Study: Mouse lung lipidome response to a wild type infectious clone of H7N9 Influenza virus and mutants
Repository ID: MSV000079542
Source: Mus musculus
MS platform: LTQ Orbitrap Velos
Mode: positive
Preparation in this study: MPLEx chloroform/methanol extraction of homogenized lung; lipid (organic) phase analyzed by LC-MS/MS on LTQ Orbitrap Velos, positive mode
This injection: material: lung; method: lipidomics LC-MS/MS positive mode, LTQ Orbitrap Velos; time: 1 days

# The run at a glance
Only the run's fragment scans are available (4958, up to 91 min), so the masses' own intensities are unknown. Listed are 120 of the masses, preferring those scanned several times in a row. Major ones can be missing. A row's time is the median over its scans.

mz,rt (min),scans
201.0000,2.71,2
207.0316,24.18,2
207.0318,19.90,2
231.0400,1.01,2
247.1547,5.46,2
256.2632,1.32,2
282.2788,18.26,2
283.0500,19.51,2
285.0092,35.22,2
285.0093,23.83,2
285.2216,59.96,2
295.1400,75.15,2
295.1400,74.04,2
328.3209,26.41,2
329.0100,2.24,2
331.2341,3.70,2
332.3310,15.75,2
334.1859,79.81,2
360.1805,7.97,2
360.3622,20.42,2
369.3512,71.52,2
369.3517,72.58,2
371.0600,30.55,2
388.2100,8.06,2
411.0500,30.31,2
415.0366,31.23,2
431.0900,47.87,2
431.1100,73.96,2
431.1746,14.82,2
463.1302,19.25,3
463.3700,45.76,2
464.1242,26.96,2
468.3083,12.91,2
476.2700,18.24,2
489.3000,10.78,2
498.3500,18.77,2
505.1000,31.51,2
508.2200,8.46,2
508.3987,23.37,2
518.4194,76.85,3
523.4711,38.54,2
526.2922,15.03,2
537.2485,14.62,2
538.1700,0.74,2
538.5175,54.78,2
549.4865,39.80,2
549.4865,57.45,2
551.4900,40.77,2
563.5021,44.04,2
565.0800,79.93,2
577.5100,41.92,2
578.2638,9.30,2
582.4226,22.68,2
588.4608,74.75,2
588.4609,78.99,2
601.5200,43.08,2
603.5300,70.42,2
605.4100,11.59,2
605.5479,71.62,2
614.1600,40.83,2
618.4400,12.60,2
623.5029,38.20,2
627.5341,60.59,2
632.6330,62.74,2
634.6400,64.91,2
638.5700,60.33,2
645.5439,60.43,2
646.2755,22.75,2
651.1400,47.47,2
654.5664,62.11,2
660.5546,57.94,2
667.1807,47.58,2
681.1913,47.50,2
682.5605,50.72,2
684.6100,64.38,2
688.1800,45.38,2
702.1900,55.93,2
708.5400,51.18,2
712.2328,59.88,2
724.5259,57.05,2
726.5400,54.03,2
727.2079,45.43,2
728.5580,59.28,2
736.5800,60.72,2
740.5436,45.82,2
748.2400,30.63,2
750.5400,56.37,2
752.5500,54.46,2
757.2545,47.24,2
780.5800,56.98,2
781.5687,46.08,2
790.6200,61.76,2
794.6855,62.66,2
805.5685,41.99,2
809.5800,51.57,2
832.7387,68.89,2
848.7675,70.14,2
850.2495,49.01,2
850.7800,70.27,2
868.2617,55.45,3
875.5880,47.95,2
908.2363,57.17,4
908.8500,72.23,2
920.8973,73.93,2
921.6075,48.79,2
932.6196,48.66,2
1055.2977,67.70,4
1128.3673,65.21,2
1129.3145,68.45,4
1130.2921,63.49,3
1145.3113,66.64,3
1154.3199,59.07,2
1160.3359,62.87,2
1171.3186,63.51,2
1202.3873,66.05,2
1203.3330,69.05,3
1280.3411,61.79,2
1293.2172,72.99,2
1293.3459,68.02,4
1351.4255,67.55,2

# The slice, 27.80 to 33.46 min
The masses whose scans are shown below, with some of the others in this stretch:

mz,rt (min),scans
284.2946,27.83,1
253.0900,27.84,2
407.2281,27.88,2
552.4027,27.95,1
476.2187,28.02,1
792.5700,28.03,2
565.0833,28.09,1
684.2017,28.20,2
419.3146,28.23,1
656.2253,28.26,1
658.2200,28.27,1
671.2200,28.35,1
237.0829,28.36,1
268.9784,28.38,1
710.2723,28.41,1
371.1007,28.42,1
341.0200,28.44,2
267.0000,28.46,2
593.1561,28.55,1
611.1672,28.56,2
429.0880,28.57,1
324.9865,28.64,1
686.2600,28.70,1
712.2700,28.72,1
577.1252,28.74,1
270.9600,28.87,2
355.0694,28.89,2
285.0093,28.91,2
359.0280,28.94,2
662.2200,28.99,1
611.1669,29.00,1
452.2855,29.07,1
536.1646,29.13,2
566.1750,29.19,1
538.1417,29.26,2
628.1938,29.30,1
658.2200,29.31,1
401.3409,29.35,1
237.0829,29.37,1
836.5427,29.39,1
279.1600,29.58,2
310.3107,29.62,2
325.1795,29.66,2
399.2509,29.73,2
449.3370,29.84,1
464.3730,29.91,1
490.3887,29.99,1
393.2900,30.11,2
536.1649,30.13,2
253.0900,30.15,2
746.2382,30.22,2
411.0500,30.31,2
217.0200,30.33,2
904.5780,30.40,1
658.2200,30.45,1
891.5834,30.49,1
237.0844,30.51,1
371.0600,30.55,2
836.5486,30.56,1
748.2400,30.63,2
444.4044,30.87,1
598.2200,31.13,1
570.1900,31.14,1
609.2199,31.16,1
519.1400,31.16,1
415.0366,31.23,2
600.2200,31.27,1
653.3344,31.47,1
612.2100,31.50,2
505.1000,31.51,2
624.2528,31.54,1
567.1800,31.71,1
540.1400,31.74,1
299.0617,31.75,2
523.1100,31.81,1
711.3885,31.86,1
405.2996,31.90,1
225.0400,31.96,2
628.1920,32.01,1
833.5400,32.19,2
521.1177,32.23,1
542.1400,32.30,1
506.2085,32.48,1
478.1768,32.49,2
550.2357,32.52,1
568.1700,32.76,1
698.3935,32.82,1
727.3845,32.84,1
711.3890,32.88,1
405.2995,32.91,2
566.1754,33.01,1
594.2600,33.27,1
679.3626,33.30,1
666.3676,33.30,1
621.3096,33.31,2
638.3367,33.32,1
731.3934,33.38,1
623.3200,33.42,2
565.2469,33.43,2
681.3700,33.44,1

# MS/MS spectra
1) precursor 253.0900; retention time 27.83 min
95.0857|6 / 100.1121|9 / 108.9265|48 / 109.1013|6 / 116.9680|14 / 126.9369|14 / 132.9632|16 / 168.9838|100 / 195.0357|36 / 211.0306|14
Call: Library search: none. No formula scored well. Fragments with one fitting formula: 109.1013 C8H13+, 95.0857 C7H11+.

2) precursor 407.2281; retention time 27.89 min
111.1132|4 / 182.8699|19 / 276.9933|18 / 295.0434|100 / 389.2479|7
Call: Composition C20H39O4S2+; not identified further. A better scan would help confirm this. Some main peaks are unassigned, so the spectrum may be mixed.

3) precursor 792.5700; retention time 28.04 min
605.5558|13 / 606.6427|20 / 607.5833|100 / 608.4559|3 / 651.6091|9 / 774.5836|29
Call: Likely formula C42H82NO10P ([M+H]+, ion C42H83NO10P+). Likely class: Glycerophospholipids. A better scan would help confirm this.

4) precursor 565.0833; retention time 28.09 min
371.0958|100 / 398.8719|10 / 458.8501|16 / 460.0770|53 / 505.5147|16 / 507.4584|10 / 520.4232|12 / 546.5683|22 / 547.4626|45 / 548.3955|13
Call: Ion formula probably C16H27N2O16P2+.

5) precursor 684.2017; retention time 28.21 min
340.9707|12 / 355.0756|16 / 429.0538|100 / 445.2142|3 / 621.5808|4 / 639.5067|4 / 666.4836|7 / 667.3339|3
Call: Likely siloxane background ion. A better scan would help confirm this.

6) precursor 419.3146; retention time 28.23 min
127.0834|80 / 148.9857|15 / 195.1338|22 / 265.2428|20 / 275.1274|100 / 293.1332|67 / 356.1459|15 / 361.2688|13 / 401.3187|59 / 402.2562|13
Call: Ion formula probably C26H43O4+. A better scan would help confirm this. Some main peaks are unassigned, so the spectrum may be mixed.

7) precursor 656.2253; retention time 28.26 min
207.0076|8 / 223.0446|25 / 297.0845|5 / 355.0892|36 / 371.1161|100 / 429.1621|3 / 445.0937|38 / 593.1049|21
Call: Likely siloxane background ion. A better scan would help confirm this.

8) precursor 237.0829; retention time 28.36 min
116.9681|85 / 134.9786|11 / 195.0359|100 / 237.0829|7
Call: Likely inorganic or metal-containing ion.

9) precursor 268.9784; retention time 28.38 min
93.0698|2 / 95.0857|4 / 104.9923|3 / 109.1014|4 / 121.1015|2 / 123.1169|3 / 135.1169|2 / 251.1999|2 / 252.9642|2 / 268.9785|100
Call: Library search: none. No formula scored well.

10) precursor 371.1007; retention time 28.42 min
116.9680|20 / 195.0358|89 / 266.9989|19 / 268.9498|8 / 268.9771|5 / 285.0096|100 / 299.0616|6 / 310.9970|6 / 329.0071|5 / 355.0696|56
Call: Likely siloxane background ion.

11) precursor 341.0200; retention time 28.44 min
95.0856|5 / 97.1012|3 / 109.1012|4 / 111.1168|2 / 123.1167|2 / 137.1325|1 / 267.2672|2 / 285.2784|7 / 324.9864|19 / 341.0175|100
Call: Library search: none. No formula scored well. Fragments with one fitting formula: 137.1325 C10H17+, 123.1167 C9H15+, 111.1168 C8H15+, 109.1012 C8H13+, 97.1012 C7H13+, 95.0856 C7H11+.

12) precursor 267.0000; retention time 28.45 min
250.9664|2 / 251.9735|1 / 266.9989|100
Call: Likely inorganic or metal-containing ion. A better scan would help confirm this.

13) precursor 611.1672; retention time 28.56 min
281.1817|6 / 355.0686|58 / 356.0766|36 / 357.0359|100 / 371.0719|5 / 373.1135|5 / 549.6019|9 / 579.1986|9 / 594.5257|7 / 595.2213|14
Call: Likely siloxane background ion. A better scan would help confirm this.

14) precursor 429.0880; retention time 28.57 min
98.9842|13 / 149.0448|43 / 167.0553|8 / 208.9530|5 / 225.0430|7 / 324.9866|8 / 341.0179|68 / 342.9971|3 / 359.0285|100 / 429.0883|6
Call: Likely siloxane background ion.

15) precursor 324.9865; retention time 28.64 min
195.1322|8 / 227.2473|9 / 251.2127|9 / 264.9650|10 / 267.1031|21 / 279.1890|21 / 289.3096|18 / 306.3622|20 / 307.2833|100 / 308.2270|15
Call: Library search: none. No formula scored well. Losses from the precursor: C2H4O2 to 264.9650.

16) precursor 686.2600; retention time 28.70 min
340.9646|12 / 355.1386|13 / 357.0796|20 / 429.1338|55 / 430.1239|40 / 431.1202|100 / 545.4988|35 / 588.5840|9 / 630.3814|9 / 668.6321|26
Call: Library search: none. Candidate ion formulas, none certain: C26H44N3O18+ 0.21; C38H40NO11+ 0.11.

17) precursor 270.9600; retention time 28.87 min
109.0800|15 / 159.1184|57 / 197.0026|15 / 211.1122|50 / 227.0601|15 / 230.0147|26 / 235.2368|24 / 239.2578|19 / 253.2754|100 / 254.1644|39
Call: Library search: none. No formula scored well.

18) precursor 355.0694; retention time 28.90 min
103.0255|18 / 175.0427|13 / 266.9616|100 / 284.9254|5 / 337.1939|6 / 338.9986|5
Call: Likely siloxane background ion. A better scan would help confirm this.

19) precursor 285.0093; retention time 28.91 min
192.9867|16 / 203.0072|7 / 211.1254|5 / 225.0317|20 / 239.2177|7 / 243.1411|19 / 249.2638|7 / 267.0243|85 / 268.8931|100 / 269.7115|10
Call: Likely inorganic or metal-containing ion. A better scan would help confirm this.

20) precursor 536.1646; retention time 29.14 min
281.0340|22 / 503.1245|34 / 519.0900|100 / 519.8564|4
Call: Likely siloxane background ion. A better scan would help confirm this.

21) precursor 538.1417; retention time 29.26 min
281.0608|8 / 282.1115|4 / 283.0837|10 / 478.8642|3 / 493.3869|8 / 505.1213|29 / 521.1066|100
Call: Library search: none. Candidate ion formulas, none certain: C24H25N3NaO10+ 0.25.

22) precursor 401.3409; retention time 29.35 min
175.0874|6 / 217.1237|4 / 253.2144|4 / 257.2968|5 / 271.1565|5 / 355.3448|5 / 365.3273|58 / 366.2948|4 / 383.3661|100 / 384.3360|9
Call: Ion formula probably C27H45O2+. A better scan would help confirm this. Some main peaks are unassigned, so the spectrum may be mixed.

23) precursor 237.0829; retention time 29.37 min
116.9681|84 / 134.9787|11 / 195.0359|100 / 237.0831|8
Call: Likely inorganic or metal-containing ion.

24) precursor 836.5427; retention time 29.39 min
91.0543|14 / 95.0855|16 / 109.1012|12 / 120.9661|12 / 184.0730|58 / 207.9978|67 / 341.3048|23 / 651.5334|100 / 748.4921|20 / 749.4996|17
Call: Tentatively the lipid PS 40:6 (C46H78NO10P, [M+H]+).
Peak assignments: 91.0543 C7H7+; 95.0855 C7H11+; 109.1012 C8H13+; 184.0730 C5H15NO4P+; 341.3048 C21H41O3+; 748.4921 C42H71NO8P+ (C4H8O2 lost)

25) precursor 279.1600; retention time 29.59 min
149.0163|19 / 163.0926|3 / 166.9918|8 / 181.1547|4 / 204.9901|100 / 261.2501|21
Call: Composition C16H23O4+; not identified further. A better scan would help confirm this. Some main peaks are unassigned, so the spectrum may be mixed.

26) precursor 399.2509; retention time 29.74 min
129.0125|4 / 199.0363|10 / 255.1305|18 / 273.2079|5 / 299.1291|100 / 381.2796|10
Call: Composition C18H40O7P+; not identified further. A better scan would help confirm this. Some main peaks are unassigned, so the spectrum may be mixed.

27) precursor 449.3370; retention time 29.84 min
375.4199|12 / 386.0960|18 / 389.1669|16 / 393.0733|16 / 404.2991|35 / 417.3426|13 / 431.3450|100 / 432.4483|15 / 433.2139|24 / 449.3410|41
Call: Ion formula probably C26H45N2O4+. A better scan would help confirm this. Some main peaks are unassigned, so the spectrum may be mixed.

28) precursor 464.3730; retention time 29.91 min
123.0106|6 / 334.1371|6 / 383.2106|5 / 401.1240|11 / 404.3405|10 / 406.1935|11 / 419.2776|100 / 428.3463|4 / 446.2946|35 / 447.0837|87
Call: Ion formula probably C28H50NO4+. A better scan would help confirm this. Some main peaks are unassigned, so the spectrum may be mixed.

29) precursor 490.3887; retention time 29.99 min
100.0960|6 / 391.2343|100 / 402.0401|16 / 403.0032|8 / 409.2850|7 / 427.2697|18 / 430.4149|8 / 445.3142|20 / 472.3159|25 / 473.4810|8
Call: Ion formula probably C30H52NO4+. Some main peaks are unassigned, so the spectrum may be mixed.

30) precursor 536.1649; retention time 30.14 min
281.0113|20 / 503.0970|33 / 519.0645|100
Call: Likely siloxane background ion. A better scan would help confirm this.

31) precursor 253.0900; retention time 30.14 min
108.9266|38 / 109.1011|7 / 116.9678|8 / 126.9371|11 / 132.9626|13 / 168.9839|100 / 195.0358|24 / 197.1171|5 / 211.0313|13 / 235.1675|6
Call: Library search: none. No formula scored well. Fragments with one fitting formula: 109.1011 C8H13+.

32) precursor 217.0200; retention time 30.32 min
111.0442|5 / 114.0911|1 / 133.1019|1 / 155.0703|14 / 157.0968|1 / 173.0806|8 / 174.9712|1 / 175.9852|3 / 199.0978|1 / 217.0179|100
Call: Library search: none. No formula scored well.

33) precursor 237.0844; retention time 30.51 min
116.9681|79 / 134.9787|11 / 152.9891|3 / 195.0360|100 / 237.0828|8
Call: Likely calcium adduct ion: CaC8H21O3S+.

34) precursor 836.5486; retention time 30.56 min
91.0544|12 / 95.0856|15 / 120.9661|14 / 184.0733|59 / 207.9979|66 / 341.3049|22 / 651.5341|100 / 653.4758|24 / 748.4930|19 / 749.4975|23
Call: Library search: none. No formula scored well. Fragments with one fitting formula: 95.0856 C7H11+, 91.0544 C7H7+.

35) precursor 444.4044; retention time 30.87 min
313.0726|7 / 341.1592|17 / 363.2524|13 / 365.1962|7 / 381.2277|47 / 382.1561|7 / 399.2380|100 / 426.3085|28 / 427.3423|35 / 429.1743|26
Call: Ion formula probably C26H54NO4+. A better scan would help confirm this. Some main peaks are unassigned, so the spectrum may be mixed.

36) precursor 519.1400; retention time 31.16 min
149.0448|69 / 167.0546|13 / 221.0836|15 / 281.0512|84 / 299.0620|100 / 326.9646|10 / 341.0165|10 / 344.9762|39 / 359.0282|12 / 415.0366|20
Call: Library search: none. No formula scored well.

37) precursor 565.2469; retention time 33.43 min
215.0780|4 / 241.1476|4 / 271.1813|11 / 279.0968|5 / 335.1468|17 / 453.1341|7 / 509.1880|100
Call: Level 4: C28H30F2N8O3 | [M+H]+.
Peak assignments: 279.0968 C19H13F2+; 335.1468 C19H21F2O3+; 509.1880 C24H23F2N8O3+ (C4H8 lost)

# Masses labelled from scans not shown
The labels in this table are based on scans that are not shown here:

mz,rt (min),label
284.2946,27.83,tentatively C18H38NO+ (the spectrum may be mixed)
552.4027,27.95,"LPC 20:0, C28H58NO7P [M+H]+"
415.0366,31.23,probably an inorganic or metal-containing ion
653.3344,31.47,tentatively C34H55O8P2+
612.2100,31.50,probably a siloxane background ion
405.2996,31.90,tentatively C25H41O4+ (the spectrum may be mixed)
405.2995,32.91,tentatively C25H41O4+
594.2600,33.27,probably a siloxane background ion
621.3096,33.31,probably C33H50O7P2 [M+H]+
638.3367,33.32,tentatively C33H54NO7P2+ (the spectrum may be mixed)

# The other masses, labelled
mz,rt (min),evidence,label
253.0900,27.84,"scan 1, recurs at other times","unlabelled (perhaps background, or a peak's tail)"
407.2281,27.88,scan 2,probably C20H39O4S2+ (the spectrum may be mixed)
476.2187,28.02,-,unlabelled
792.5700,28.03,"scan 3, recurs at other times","probably C42H82NO10P [M+H]+ (perhaps background, or a peak's tail)"
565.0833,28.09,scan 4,tentatively C16H27N2O16P2+
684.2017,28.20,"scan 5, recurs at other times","probably a siloxane background ion (perhaps background, or a peak's tail)"
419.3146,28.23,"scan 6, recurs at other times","tentatively C26H43O4+ (the spectrum may be mixed) (perhaps background, or a peak's tail)"
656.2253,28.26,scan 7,probably a siloxane background ion
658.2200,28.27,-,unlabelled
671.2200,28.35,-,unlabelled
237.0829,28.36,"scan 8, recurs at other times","probably an inorganic or metal-containing ion (perhaps background, or a peak's tail)"
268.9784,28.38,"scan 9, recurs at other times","unlabelled (perhaps background, or a peak's tail)"
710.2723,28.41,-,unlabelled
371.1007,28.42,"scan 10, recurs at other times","probably a siloxane background ion (perhaps background, or a peak's tail)"
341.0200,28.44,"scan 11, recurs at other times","unlabelled (perhaps background, or a peak's tail)"
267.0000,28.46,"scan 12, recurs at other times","probably an inorganic or metal-containing ion (perhaps background, or a peak's tail)"
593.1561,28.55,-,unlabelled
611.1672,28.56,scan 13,probably a siloxane background ion
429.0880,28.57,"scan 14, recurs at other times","probably a siloxane background ion (perhaps background, or a peak's tail)"
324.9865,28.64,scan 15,unlabelled
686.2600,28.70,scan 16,unlabelled
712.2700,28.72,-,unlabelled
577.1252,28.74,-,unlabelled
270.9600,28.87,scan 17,unlabelled
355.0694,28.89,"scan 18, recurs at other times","probably a siloxane background ion (perhaps background, or a peak's tail)"
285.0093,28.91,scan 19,probably an inorganic or metal-containing ion
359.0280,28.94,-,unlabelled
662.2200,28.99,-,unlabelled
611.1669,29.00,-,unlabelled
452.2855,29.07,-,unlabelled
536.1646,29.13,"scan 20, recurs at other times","probably a siloxane background ion (perhaps background, or a peak's tail)"
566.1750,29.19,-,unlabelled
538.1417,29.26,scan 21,unlabelled
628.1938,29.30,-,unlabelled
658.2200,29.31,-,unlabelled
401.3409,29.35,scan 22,tentatively C27H45O2+ (the spectrum may be mixed)
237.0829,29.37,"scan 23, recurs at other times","probably an inorganic or metal-containing ion (perhaps background, or a peak's tail)"
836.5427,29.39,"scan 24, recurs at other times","tentatively PS 40:6, C46H78NO10P [M+H]+ (perhaps background, or a peak's tail)"
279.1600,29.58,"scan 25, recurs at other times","probably C16H23O4+ (the spectrum may be mixed) (perhaps background, or a peak's tail)"
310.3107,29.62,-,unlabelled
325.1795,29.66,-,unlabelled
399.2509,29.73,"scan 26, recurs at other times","probably C18H40O7P+ (the spectrum may be mixed) (perhaps background, or a peak's tail)"
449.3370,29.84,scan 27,tentatively C26H45N2O4+ (the spectrum may be mixed)
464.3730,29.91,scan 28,tentatively C28H50NO4+ (the spectrum may be mixed)
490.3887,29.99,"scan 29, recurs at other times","tentatively C30H52NO4+ (the spectrum may be mixed) (perhaps background, or a peak's tail)"
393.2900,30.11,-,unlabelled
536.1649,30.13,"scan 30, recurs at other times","probably a siloxane background ion (perhaps background, or a peak's tail)"
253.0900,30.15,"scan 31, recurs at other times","unlabelled (perhaps background, or a peak's tail)"
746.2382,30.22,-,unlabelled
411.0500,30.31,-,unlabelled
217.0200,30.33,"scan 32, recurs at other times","unlabelled (perhaps background, or a peak's tail)"
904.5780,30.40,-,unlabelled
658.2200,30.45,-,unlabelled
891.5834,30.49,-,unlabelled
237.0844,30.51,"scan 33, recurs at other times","probably a calcium adduct ion (perhaps background, or a peak's tail)"
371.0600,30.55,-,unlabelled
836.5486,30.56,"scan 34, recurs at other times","unlabelled (perhaps background, or a peak's tail)"
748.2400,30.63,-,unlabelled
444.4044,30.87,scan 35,tentatively C26H54NO4+ (the spectrum may be mixed)
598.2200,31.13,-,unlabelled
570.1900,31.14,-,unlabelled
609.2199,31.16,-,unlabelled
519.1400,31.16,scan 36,unlabelled
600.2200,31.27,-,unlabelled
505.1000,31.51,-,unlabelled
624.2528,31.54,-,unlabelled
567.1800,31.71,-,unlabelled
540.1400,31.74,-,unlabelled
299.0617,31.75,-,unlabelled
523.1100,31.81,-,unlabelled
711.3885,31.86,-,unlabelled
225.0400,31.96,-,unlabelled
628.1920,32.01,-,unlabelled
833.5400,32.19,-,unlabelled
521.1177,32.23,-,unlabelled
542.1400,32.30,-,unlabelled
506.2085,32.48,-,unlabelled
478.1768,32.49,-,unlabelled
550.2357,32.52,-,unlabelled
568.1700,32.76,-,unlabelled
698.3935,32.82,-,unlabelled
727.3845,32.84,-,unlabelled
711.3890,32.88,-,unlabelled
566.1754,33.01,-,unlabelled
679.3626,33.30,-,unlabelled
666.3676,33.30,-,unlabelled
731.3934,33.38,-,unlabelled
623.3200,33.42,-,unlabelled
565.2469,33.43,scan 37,probably C28H30F2N8O3 [M+H]+
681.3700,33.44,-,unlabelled